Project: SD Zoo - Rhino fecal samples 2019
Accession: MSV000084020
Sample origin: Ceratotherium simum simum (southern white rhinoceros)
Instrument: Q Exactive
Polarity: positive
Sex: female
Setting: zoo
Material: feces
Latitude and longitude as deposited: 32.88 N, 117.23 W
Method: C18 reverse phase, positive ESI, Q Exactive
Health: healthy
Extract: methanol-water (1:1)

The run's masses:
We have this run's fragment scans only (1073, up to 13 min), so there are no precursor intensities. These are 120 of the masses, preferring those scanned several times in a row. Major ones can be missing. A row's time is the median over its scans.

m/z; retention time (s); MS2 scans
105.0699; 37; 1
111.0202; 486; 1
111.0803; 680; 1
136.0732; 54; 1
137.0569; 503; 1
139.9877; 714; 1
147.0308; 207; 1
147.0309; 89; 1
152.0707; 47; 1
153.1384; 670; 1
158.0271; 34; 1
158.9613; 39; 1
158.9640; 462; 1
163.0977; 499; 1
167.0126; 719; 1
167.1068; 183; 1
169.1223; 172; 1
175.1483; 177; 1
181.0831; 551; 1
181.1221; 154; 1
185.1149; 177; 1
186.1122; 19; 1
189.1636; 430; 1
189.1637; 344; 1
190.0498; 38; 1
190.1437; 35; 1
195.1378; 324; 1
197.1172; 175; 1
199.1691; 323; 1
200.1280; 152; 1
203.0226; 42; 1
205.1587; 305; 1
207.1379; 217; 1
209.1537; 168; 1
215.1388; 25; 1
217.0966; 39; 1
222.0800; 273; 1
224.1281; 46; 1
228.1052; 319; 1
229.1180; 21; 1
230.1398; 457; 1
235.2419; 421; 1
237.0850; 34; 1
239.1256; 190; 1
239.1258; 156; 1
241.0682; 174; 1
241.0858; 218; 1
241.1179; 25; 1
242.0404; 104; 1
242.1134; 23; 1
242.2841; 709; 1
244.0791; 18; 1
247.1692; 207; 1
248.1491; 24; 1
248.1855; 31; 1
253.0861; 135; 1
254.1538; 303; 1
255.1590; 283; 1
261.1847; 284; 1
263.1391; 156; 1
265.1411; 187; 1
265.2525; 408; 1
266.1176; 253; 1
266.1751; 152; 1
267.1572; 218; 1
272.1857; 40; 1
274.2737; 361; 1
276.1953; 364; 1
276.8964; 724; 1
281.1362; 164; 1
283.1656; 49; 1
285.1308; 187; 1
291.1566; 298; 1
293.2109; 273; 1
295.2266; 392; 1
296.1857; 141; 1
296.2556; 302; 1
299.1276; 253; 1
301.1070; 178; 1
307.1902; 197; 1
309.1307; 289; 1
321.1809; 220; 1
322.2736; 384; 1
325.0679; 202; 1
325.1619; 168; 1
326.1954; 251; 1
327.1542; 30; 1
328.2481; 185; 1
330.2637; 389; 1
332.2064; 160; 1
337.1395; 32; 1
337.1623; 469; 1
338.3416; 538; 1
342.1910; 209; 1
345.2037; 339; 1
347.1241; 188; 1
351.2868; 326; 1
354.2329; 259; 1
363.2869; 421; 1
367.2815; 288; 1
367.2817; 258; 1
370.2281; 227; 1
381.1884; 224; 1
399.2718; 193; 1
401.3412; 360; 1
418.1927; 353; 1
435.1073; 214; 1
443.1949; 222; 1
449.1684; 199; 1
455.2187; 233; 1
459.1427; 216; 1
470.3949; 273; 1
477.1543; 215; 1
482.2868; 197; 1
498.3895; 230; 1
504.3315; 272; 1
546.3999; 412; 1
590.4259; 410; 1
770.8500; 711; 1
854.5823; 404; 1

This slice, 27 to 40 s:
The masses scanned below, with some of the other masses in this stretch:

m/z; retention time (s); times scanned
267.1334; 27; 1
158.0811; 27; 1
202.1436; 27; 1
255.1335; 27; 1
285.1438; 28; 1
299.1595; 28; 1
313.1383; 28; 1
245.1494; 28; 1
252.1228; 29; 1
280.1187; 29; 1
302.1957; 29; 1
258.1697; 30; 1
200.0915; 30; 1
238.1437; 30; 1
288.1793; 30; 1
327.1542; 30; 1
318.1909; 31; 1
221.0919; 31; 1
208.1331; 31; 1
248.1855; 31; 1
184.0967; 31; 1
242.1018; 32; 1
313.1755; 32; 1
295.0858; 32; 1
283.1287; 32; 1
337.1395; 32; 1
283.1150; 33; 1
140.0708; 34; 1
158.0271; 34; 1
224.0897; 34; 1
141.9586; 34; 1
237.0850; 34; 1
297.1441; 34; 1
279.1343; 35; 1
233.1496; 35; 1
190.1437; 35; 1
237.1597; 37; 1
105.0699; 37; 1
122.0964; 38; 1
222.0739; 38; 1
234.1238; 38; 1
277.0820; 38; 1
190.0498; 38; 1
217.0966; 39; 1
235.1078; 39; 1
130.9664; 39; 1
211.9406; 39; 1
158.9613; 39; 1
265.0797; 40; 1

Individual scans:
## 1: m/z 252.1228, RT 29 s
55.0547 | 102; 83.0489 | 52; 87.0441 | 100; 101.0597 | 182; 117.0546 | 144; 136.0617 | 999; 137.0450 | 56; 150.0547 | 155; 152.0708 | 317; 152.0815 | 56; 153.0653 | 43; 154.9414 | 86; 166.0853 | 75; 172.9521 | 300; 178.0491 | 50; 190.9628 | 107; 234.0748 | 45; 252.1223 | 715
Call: Best ion formula, uncertain: C13H18NO4+. A better scan would help confirm this.

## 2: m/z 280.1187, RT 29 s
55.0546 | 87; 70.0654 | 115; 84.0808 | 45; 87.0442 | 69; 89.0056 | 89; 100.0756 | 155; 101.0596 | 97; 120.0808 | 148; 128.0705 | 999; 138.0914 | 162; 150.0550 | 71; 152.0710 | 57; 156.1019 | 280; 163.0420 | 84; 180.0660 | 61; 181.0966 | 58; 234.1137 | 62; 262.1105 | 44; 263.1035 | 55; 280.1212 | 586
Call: Tentative formulas, best first: C14H18NO5+ 0.82. The first would be C14H17NO5 as [M+H]+. Assuming C14H18NO5+: peaks explained: 180.0660 C9H10NO3+, 156.1019 C8H14NO2+, 152.0710 C8H10NO2+, 150.0550 C8H8NO2+, 138.0914 C8H12NO+, 128.0705 C6H10NO2+, 120.0808 C8H10N+, 101.0596 C5H9O2+, 100.0756 C5H10NO+, 87.0442 C4H7O2+, 84.0808 C5H10N+, 70.0654 C4H8N+, 55.0546 C4H7+. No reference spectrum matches.

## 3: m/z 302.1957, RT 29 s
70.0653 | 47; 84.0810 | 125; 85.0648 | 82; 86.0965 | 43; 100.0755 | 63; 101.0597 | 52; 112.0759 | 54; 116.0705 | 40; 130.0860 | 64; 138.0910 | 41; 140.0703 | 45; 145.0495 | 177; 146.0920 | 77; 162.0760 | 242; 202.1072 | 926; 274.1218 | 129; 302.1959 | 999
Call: Ion C15H28NO5+, likely [M+H]+ of C15H27NO5; structure open.
Fragment ions: 302.1959: precursor; 202.1072: C9H16NO4+; 162.0760: C6H12NO4+; 145.0495: C6H9O4+; 140.0703: C7H10NO2+; 138.0910: C8H12NO+; 130.0860: C6H12NO2+; 116.0705: C5H10NO2+; 112.0759: C6H10NO+; 101.0597: C5H9O2+; 100.0755: C5H10NO+; 86.0965: C5H12N+; 85.0648: C5H9O+; 84.0810: C5H10N+; 70.0653: C4H8N+

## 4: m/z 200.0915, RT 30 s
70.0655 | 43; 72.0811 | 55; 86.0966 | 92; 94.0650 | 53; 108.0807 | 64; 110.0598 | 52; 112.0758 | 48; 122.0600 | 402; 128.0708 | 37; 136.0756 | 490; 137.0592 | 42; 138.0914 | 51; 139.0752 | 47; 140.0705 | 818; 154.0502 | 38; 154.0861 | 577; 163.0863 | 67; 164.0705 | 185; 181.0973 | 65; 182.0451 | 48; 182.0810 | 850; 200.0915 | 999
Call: Composition C9H14NO4+; not identified further.
Fragment ions: 200.0915: precursor; 182.0810: C9H12NO3+ (H2O lost); 164.0705: C9H10NO2+ (2 H2O lost); 154.0861: C8H12NO2+ (CH2O2 lost); 154.0502: C7H8NO3+ (C2H6O lost); 140.0705: C7H10NO2+ (C2H4O2 lost); 139.0752: C8H11O2+ (CH3NO2 lost); 138.0914: C8H12NO+ (CH2O3 lost); 137.0592: C8H9O2+ (CH5NO2 lost); 136.0756: C8H10NO+ (CH2O2 + H2O lost); 128.0708: C6H10NO2+ (C3H4O2 lost); 122.0600: C7H8NO+ (C2H6O3 lost); 112.0758: C6H10NO+ (C3H4O3 lost); 110.0598: C6H8NO+ (C3H6O3 lost); 108.0807: C7H10N+ (C2H4O4 lost); 94.0650: C6H8N+; 86.0966: C5H12N+; 72.0811: C4H10N+; 70.0655: C4H8N+

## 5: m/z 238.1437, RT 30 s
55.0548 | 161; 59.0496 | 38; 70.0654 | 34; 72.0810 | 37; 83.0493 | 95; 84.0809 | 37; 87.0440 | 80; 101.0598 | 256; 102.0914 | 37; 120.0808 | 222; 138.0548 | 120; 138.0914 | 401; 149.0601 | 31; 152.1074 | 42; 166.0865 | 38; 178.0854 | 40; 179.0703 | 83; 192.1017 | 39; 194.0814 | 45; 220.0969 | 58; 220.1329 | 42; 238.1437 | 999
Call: Composition C13H20NO3+; not identified further.
Fragment ions: 238.1437: precursor; 220.1329: C13H18NO2+ (H2O lost); 194.0814: C10H12NO3+ (C3H8 lost); 192.1017: C11H14NO2+ (C2H6O lost); 179.0703: C10H11O3+ (C3H9N lost); 178.0854: C10H12NO2+ (C3H8O lost); 166.0865: C9H12NO2+ (C4H8O lost); 152.1074: C9H14NO+ (C4H6O2 lost); 149.0601: C9H9O2+ (C4H11NO lost); 138.0914: C8H12NO+; 138.0548: C7H8NO2+; 120.0808: C8H10N+; 102.0914: C5H12NO+; 101.0598: C5H9O2+; 87.0440: C4H7O2+; 84.0809: C5H10N+; 83.0493: C5H7O+; 72.0810: C4H10N+; 70.0654: C4H8N+; 59.0496: C3H7O+; 55.0548: C4H7+
Candidates for C13H19NO3 [M+H]+, with the chance of each: 7-Angelylretronecine, CC=C(C)C(=O)OC1CCN2CC=C(CO)C12 (38%); CC=C(C)C(=O)OCC1=CCN2CCC(O)C12 (7%); CC=C(C)C(=O)OCC1=CCN2CC(O)CC12 (6%); CC=C(C)C(=O)OC1CC2C(CO)=CCN2C1 (5%); other (44%)

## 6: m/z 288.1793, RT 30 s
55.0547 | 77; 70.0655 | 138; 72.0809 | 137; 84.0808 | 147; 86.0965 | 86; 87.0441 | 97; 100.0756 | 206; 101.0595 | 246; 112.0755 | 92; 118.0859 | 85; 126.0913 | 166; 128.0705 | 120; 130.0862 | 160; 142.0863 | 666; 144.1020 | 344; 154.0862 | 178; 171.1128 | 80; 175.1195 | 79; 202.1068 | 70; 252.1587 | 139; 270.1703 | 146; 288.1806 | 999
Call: Best ion formula, uncertain: C14H26NO5+. A better scan would help confirm this.
Fragment ions: 288.1806: precursor; 270.1703: C14H24NO4+ (H2O lost); 252.1587: C14H22NO3+ (2 H2O lost); 202.1068: C9H16NO4+ (C5H10O lost); 154.0862: C8H12NO2+; 144.1020: C7H14NO2+; 142.0863: C7H12NO2+; 130.0862: C6H12NO2+; 128.0705: C6H10NO2+; 126.0913: C7H12NO+; 118.0859: C5H12NO2+; 112.0755: C6H10NO+; 101.0595: C5H9O2+; 100.0756: C5H10NO+; 87.0441: C4H7O2+; 86.0965: C5H12N+; 84.0808: C5H10N+; 72.0809: C4H10N+; 70.0655: C4H8N+; 55.0547: C4H7+

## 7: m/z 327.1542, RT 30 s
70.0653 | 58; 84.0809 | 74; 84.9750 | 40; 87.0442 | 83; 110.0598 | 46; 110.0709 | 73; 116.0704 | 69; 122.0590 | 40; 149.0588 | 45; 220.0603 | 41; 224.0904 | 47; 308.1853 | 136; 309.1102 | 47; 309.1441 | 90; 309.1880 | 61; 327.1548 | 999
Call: Best ion formula, uncertain: C15H23N2O6+. A better scan would help confirm this.

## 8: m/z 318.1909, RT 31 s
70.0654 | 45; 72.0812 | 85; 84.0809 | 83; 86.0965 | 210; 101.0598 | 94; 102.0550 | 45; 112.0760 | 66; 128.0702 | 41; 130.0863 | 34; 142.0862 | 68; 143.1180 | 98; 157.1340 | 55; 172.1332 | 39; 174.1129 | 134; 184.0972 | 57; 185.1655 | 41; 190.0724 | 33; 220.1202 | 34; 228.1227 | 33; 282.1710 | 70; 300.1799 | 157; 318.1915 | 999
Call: Best ion formula, uncertain: C15H28NO6+. A better scan would help confirm this.
Fragment ions: 318.1915: precursor; 300.1799: C15H26NO5+ (H2O lost); 282.1710: C15H24NO4+ (2 H2O lost); 228.1227: C11H18NO4+ (C4H10O2 lost); 184.0972: C9H14NO3+; 174.1129: C8H16NO3+; 172.1332: C9H18NO2+; 142.0862: C7H12NO2+; 130.0863: C6H12NO2+; 128.0702: C6H10NO2+; 112.0760: C6H10NO+; 102.0550: C4H8NO2+; 101.0598: C5H9O2+; 86.0965: C5H12N+; 84.0809: C5H10N+; 72.0812: C4H10N+; 70.0654: C4H8N+
Candidates for C15H27NO6 [M+H]+, with the chance of each: CC(C)C(O)(C(=O)OCC1CC[N+]2([O-])CCC(O)C12)C(C)O (17%); CC(C)C(O)(C(=O)OC1CC[N+]2([O-])CCC(CO)C12)C(C)O (11%); other (72%)

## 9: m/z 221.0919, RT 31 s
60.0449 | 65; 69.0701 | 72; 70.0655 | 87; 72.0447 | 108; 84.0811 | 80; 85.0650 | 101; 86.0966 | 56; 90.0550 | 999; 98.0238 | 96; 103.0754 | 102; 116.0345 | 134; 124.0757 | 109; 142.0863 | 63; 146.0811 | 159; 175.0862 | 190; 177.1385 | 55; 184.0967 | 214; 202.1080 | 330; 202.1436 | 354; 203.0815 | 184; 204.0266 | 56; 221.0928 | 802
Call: Composition C11H13N2O3+; not identified further. A better scan would help confirm this.
Fragment ions: 221.0928: precursor; 203.0815: C11H11N2O2+ (H2O lost); 175.0862: C10H11N2O+ (CH2O2 lost); 124.0757: C7H10NO+ (C4H3NO2 lost); 116.0345: C4H6NO3+; 98.0238: C4H4NO2+; 90.0550: C3H8NO2+; 85.0650: C5H9O+; 84.0811: C5H10N+; 72.0447: C3H6NO+; 70.0655: C4H8N+; 69.0701: C5H9+; 60.0449: C2H6NO+

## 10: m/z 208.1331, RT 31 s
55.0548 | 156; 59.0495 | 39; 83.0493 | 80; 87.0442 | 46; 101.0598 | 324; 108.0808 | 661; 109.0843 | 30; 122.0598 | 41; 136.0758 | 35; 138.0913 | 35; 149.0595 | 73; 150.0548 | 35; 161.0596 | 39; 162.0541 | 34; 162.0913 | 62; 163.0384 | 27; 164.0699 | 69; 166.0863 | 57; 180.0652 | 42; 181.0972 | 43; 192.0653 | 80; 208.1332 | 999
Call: Composition C12H18NO2+; not identified further.
Fragment ions: 208.1332: precursor; 166.0863: C9H12NO2+ (C3H6 lost); 164.0699: C9H10NO2+ (C3H8 lost); 162.0913: C10H12NO+ (C2H6O lost); 150.0548: C8H8NO2+ (C4H10 lost); 149.0595: C9H9O2+ (C3H9N lost); 138.0913: C8H12NO+ (C4H6O lost); 136.0758: C8H10NO+ (C4H8O lost); 122.0598: C7H8NO+ (C5H10O lost); 108.0808: C7H10N+; 101.0598: C5H9O2+; 87.0442: C4H7O2+; 83.0493: C5H7O+; 59.0495: C3H7O+; 55.0548: C4H7+

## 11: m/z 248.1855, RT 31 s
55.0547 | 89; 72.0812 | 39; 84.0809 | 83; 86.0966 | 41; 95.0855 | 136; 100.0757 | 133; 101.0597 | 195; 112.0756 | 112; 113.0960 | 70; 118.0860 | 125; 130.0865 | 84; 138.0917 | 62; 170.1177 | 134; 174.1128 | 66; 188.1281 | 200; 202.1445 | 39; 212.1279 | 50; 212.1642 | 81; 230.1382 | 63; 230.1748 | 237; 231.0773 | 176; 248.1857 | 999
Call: Composition C12H26NO4+; not identified further.
Fragment ions: 248.1857: precursor; 230.1748: C12H24NO3+ (H2O lost); 212.1642: C12H22NO2+ (2 H2O lost); 202.1445: C10H20NO3+ (C2H6O lost); 188.1281: C9H18NO3+ (C3H8O lost); 174.1128: C8H16NO3+ (C4H10O lost); 170.1177: C9H16NO2+; 130.0865: C6H12NO2+; 118.0860: C5H12NO2+; 113.0960: C7H13O+; 112.0756: C6H10NO+; 101.0597: C5H9O2+; 100.0757: C5H10NO+; 95.0855: C7H11+; 86.0966: C5H12N+; 84.0809: C5H10N+; 72.0812: C4H10N+; 55.0547: C4H7+

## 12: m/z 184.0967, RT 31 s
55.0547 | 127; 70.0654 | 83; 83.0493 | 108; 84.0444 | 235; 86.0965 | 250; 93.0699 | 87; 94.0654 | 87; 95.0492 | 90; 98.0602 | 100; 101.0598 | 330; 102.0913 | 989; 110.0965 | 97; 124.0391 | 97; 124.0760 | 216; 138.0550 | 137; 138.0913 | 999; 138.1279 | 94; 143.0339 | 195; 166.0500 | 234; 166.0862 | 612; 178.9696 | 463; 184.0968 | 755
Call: Composition C9H14NO3+; not identified further.
Fragment ions: 184.0968: precursor; 166.0862: C9H12NO2+ (H2O lost); 138.0913: C8H12NO+ (CH2O2 lost); 138.0550: C7H8NO2+ (C2H6O lost); 124.0760: C7H10NO+ (C2H4O2 lost); 124.0391: C6H6NO2+ (C3H8O lost); 110.0965: C7H12N+ (C2H2O3 lost); 102.0913: C5H12NO+ (C4H2O2 lost); 101.0598: C5H9O2+ (C4H5NO lost); 98.0602: C5H8NO+ (C4H6O2 lost); 95.0492: C6H7O+ (C3H7NO2 lost); 94.0654: C6H8N+ (C3H6O3 lost); 93.0699: C7H9+ (C2H5NO3 lost); 86.0965: C5H12N+ (C4H2O3 lost); 84.0444: C4H6NO+; 83.0493: C5H7O+; 70.0654: C4H8N+; 55.0547: C4H7+

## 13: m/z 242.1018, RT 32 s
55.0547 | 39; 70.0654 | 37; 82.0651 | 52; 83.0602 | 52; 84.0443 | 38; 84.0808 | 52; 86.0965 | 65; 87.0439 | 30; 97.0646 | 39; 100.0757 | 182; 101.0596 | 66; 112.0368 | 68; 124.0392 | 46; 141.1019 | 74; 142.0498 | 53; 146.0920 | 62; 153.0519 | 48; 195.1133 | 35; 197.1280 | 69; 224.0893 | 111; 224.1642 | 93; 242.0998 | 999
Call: Low-mass fragments fit 146.0920 C5H12N3O2+, 142.0498 C6H8NO3+, 124.0392 C6H6NO2+, 101.0596 C5H9O2+, 100.0757 C5H10NO+, 97.0646 C6H9O+, 87.0439 C4H7O2+, 86.0965 C5H12N+, 84.0808 C5H10N+, 84.0443 C4H6NO+, 83.0602 C4H7N2+, 82.0651 C5H8N+, 70.0654 C4H8N+, 55.0547 C4H7+. Often a marker: 86.0965 (leucine or isoleucine immonium), 84.0808 (lysine or pipecolate immonium), 84.0443 (glutamate or glutamine fragment); isomers are possible. No formula scored well. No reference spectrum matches.

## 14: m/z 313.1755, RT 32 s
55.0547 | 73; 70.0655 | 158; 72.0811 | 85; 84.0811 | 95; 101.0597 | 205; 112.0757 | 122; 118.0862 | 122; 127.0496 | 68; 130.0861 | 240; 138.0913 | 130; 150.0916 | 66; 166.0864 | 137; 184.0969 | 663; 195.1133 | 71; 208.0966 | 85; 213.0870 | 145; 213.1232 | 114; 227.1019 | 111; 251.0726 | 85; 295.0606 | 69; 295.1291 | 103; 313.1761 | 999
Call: Composition C15H25N2O5+; not identified further.
Fragment ions: 313.1761: precursor; 227.1019: C10H15N2O4+ (C5H10O lost); 213.1232: C10H17N2O3+; 213.0870: C9H13N2O4+; 208.0966: C11H14NO3+; 195.1133: C10H15N2O2+; 184.0969: C9H14NO3+; 166.0864: C9H12NO2+; 150.0916: C9H12NO+; 138.0913: C8H12NO+; 130.0861: C6H12NO2+; 127.0496: C5H7N2O2+; 118.0862: C5H12NO2+; 112.0757: C6H10NO+; 101.0597: C5H9O2+; 84.0811: C5H10N+; 72.0811: C4H10N+; 70.0655: C4H8N+; 55.0547: C4H7+

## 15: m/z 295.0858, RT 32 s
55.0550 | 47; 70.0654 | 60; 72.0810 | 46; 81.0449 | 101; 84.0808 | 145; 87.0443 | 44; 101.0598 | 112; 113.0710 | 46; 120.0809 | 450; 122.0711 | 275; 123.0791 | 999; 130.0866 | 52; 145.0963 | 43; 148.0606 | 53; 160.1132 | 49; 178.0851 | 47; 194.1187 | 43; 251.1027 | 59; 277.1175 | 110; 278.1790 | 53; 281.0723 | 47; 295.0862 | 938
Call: Best ion formula, uncertain: C12H15N4O3S+.
Fragment ions: 295.0862: precursor; 130.0866: C6H12NO2+; 123.0791: C6H9N3+•; 122.0711: C6H8N3+; 120.0809: C8H10N+; 113.0710: C5H9N2O+; 101.0598: C5H9O2+; 87.0443: C4H7O2+; 84.0808: C5H10N+; 81.0449: C4H5N2+; 72.0810: C4H10N+; 70.0654: C4H8N+; 55.0550: C4H7+
Candidates for C12H14N4O3S [M+H]+, with the chance of each: Cc1ncc(Cn2c(C)c(CC(=O)O)sc2=O)c(N)n1 (in silico) (13%); other (87%)

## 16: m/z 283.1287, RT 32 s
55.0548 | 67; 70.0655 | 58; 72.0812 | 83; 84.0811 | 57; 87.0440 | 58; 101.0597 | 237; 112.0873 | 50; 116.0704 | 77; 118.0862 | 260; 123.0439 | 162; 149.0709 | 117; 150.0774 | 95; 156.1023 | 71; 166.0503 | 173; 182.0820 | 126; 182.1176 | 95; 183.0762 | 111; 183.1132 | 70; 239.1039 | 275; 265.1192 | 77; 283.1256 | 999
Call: Neutral losses: H2O to 265.1192. Low-mass fragments fit 156.1023 C8H14NO2+, 150.0774 C6H8N5+, 123.0439 C7H7O2+, 118.0862 C5H12NO2+, 116.0704 C5H10NO2+, 112.0873 C5H10N3+, 101.0597 C5H9O2+, 87.0440 C4H7O2+, 84.0811 C5H10N+, 72.0812 C4H10N+, 70.0655 C4H8N+. Often a marker: 84.0811 (lysine or pipecolate immonium), 70.0655 (proline immonium); isomers are possible. No formula scored well. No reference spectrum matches.

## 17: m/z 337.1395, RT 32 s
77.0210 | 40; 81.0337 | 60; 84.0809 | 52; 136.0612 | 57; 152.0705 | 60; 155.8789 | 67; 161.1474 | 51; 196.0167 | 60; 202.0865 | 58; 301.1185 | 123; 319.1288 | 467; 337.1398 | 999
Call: Best ion formula, uncertain: C16H21N2O6+.
Fragment ions: 337.1398: precursor; 319.1288: C16H19N2O5+ (H2O lost); 301.1185: C16H17N2O4+ (2 H2O lost); 202.0865: C12H12NO2+; 152.0705: C8H10NO2+; 136.0612: C4H10NO4+; 84.0809: C5H10N+; 81.0337: C5H5O+
Candidates for C16H20N2O6 [M+H]+, with the chance of each: Cc1ncc(CO)c(C(O)C(O)c2c(CO)cnc(C)c2O)c1O (6%); Cc1ncc(CO)c(Cc2nc(CO)c(O)c(CO)c2CO)c1O (in silico) (5%); CC1(C)Oc2ccc(NC(=O)CCC(=O)O)cc2N(CCO)C1=O (4%); CC1(C)Oc2cc(NC(=O)CCC(=O)O)ccc2N(CCO)C1=O (3%); other (82%)

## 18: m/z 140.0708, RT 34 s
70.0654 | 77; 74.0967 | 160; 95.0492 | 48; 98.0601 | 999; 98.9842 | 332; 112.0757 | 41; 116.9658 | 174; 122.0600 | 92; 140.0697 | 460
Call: Composition C7H10NO2+; not identified further.
Fragment ions: 140.0697: precursor; 122.0600: C7H8NO+ (H2O lost); 112.0757: C6H10NO+ (CO lost); 98.0601: C5H8NO+ (C2H2O lost); 95.0492: C6H7O+ (CH3NO lost); 70.0654: C4H8N+ (C3H2O2 lost)
Candidates for C7H11NO3 [M+H-H2O]+, with the chance of each: 2-oxo-1-pyrrolidinepropionate, O=C(O)CCN1CCCC1=O (25%); other (75%)

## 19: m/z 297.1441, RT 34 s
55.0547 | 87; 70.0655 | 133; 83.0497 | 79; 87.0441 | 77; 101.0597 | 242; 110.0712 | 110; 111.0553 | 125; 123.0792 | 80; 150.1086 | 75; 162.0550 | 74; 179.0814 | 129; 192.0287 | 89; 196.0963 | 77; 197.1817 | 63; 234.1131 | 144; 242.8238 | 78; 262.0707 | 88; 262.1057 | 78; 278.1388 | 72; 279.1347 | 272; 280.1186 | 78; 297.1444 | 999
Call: Best ion formula, uncertain: C14H21N2O5+.
Fragment ions: 297.1444: precursor; 280.1186: C14H18NO5+ (NH3 lost); 279.1347: C14H19N2O4+ (H2O lost); 234.1131: C13H16NO3+ (CH5NO2 lost); 196.0963: C10H14NO3+; 179.0814: C9H11N2O2+; 162.0550: C9H8NO2+; 111.0553: C5H7N2O+; 101.0597: C5H9O2+; 87.0441: C4H7O2+; 83.0497: C5H7O+; 70.0655: C4H8N+; 55.0547: C4H7+

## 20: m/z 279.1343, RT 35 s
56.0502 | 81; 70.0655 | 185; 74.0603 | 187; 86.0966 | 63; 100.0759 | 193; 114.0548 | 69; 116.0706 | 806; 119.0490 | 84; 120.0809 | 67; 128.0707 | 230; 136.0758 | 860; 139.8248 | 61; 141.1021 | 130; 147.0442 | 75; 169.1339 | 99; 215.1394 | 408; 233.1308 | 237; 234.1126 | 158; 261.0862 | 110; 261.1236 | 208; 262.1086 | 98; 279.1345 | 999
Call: Composition C14H19N2O4+; not identified further. Likely class: Carboxylic acids and derivatives.
Fragment ions: 279.1345: precursor; 261.1236: C14H17N2O3+ (H2O lost); 234.1126: C13H16NO3+ (CH3NO lost); 147.0442: C9H7O2+; 141.1021: C7H13N2O+; 136.0758: C8H10NO+; 128.0707: C6H10NO2+; 120.0809: C8H10N+; 119.0490: C8H7O+; 116.0706: C5H10NO2+; 114.0548: C5H8NO2+; 100.0759: C5H10NO+; 86.0966: C5H12N+; 74.0603: C3H8NO+; 70.0655: C4H8N+; 56.0502: C3H6N+

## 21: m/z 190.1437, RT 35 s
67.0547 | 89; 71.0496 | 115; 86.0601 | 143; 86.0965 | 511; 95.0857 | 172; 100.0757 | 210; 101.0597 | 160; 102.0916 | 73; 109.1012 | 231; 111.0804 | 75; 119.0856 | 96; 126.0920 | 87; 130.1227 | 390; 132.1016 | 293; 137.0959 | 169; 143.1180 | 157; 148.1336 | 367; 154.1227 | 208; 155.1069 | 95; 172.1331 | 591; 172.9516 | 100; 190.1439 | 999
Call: Composition C9H20NO3+; not identified further.
Fragment ions: 190.1439: precursor; 172.1331: C9H18NO2+ (H2O lost); 155.1069: C9H15O2+ (H2O + NH3 lost); 154.1227: C9H16NO+ (2 H2O lost); 148.1336: C7H18NO2+ (C2H2O lost); 137.0959: C9H13O+ (2 H2O + NH3 lost); 132.1016: C6H14NO2+ (C3H6O lost); 130.1227: C7H16NO+ (C2H4O2 lost); 126.0920: C7H12NO+; 119.0856: C9H11+; 111.0804: C7H11O+; 109.1012: C8H13+; 102.0916: C5H12NO+ (C4H8O2 lost); 101.0597: C5H9O2+ (C4H11NO lost); 100.0757: C5H10NO+ (C4H10O2 lost); 95.0857: C7H11+; 86.0965: C5H12N+; 86.0601: C4H8NO+; 71.0496: C4H7O+; 67.0547: C5H7+

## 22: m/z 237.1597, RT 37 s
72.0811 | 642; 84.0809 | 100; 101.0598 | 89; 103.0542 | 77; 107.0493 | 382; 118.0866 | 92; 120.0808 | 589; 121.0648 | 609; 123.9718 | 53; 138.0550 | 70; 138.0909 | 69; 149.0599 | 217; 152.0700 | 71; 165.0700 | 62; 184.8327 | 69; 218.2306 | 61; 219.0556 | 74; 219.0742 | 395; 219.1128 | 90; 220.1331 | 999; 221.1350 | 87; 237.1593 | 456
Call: Ion C13H21N2O2+, likely [M+H]+ of C13H20N2O2; structure open.
Fragment ions: 237.1593: precursor; 220.1331: C13H18NO2+ (NH3 lost); 152.0700: C8H10NO2+ (C5H11N lost); 149.0599: C9H9O2+ (C4H12N2 lost); 138.0909: C8H12NO+ (C5H9NO lost); 138.0550: C7H8NO2+ (C6H13N lost); 121.0648: C8H9O+; 120.0808: C8H10N+; 118.0866: C5H12NO2+; 107.0493: C7H7O+; 103.0542: C8H7+; 101.0598: C5H9O2+; 84.0809: C5H10N+; 72.0811: C4H10N+
Candidates for C13H20N2O2 [M+H]+, with the chance of each: N-(4-aminobutyl)-3-(2-hydroxyphenyl)propanamide, NCCCCNC(=O)CCc1ccccc1O (10%); N-(4-aminobutyl)-3-(4-hydroxyphenyl)propanimidic acid, NCCCCNC(=O)CCc1ccc(O)cc1 (8%); NCCCCNC(=O)CCc1cccc(O)c1 (in silico) (3%); other (79%)

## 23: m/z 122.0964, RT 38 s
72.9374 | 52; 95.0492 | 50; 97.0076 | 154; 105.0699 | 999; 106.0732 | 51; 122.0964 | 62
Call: Composition C8H12N+; not identified further. Likely class: Benzene and substituted derivatives.
Fragment ions: 122.0964: precursor; 105.0699: C8H9+ (NH3 lost)

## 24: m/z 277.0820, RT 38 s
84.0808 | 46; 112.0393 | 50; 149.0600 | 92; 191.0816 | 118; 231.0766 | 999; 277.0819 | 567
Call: Ion C13H13N2O5+, likely [M+H]+ of C13H12N2O5; structure open.
Fragment ions: 277.0819: precursor; 231.0766: C12H11N2O3+ (CH2O2 lost); 191.0816: C10H11N2O2+ (C3H2O3 lost); 149.0600: C9H9O2+; 112.0393: C5H6NO2+

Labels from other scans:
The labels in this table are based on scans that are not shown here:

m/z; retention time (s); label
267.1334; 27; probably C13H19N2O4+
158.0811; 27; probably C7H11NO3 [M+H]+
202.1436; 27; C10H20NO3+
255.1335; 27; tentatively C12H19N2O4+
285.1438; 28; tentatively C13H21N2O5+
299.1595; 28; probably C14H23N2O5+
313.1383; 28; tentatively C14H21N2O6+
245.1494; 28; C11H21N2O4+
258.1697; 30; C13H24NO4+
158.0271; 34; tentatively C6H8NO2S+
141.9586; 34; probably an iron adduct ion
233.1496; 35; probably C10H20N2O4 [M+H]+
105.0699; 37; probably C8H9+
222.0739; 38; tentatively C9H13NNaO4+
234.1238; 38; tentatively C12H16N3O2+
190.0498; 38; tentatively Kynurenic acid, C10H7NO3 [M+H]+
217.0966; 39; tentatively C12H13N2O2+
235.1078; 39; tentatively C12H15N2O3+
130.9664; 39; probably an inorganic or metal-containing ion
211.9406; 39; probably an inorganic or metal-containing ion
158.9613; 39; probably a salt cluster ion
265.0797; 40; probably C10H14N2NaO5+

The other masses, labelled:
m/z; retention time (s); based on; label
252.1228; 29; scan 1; tentatively C13H18NO4+
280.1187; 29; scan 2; not assigned
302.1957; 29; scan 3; probably C15H27NO5 [M+H]+
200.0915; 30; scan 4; C9H14NO4+
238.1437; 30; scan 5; C13H20NO3+
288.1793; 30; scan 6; tentatively C14H26NO5+
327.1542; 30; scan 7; tentatively C15H23N2O6+
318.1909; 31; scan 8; tentatively C15H28NO6+
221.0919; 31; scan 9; probably C11H13N2O3+
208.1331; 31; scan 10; C12H18NO2+
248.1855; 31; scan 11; C12H26NO4+
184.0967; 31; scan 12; C9H14NO3+
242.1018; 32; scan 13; not assigned
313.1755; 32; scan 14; C15H25N2O5+
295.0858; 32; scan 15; tentatively C12H15N4O3S+
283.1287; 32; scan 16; not assigned
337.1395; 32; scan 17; tentatively C16H21N2O6+
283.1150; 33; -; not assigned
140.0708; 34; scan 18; C7H10NO2+
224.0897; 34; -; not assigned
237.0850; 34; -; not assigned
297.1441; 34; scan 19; tentatively C14H21N2O5+
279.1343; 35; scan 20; C14H19N2O4+
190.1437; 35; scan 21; C9H20NO3+
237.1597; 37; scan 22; probably C13H20N2O2 [M+H]+
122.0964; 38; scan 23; C8H12N+
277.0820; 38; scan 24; probably C13H12N2O5 [M+H]+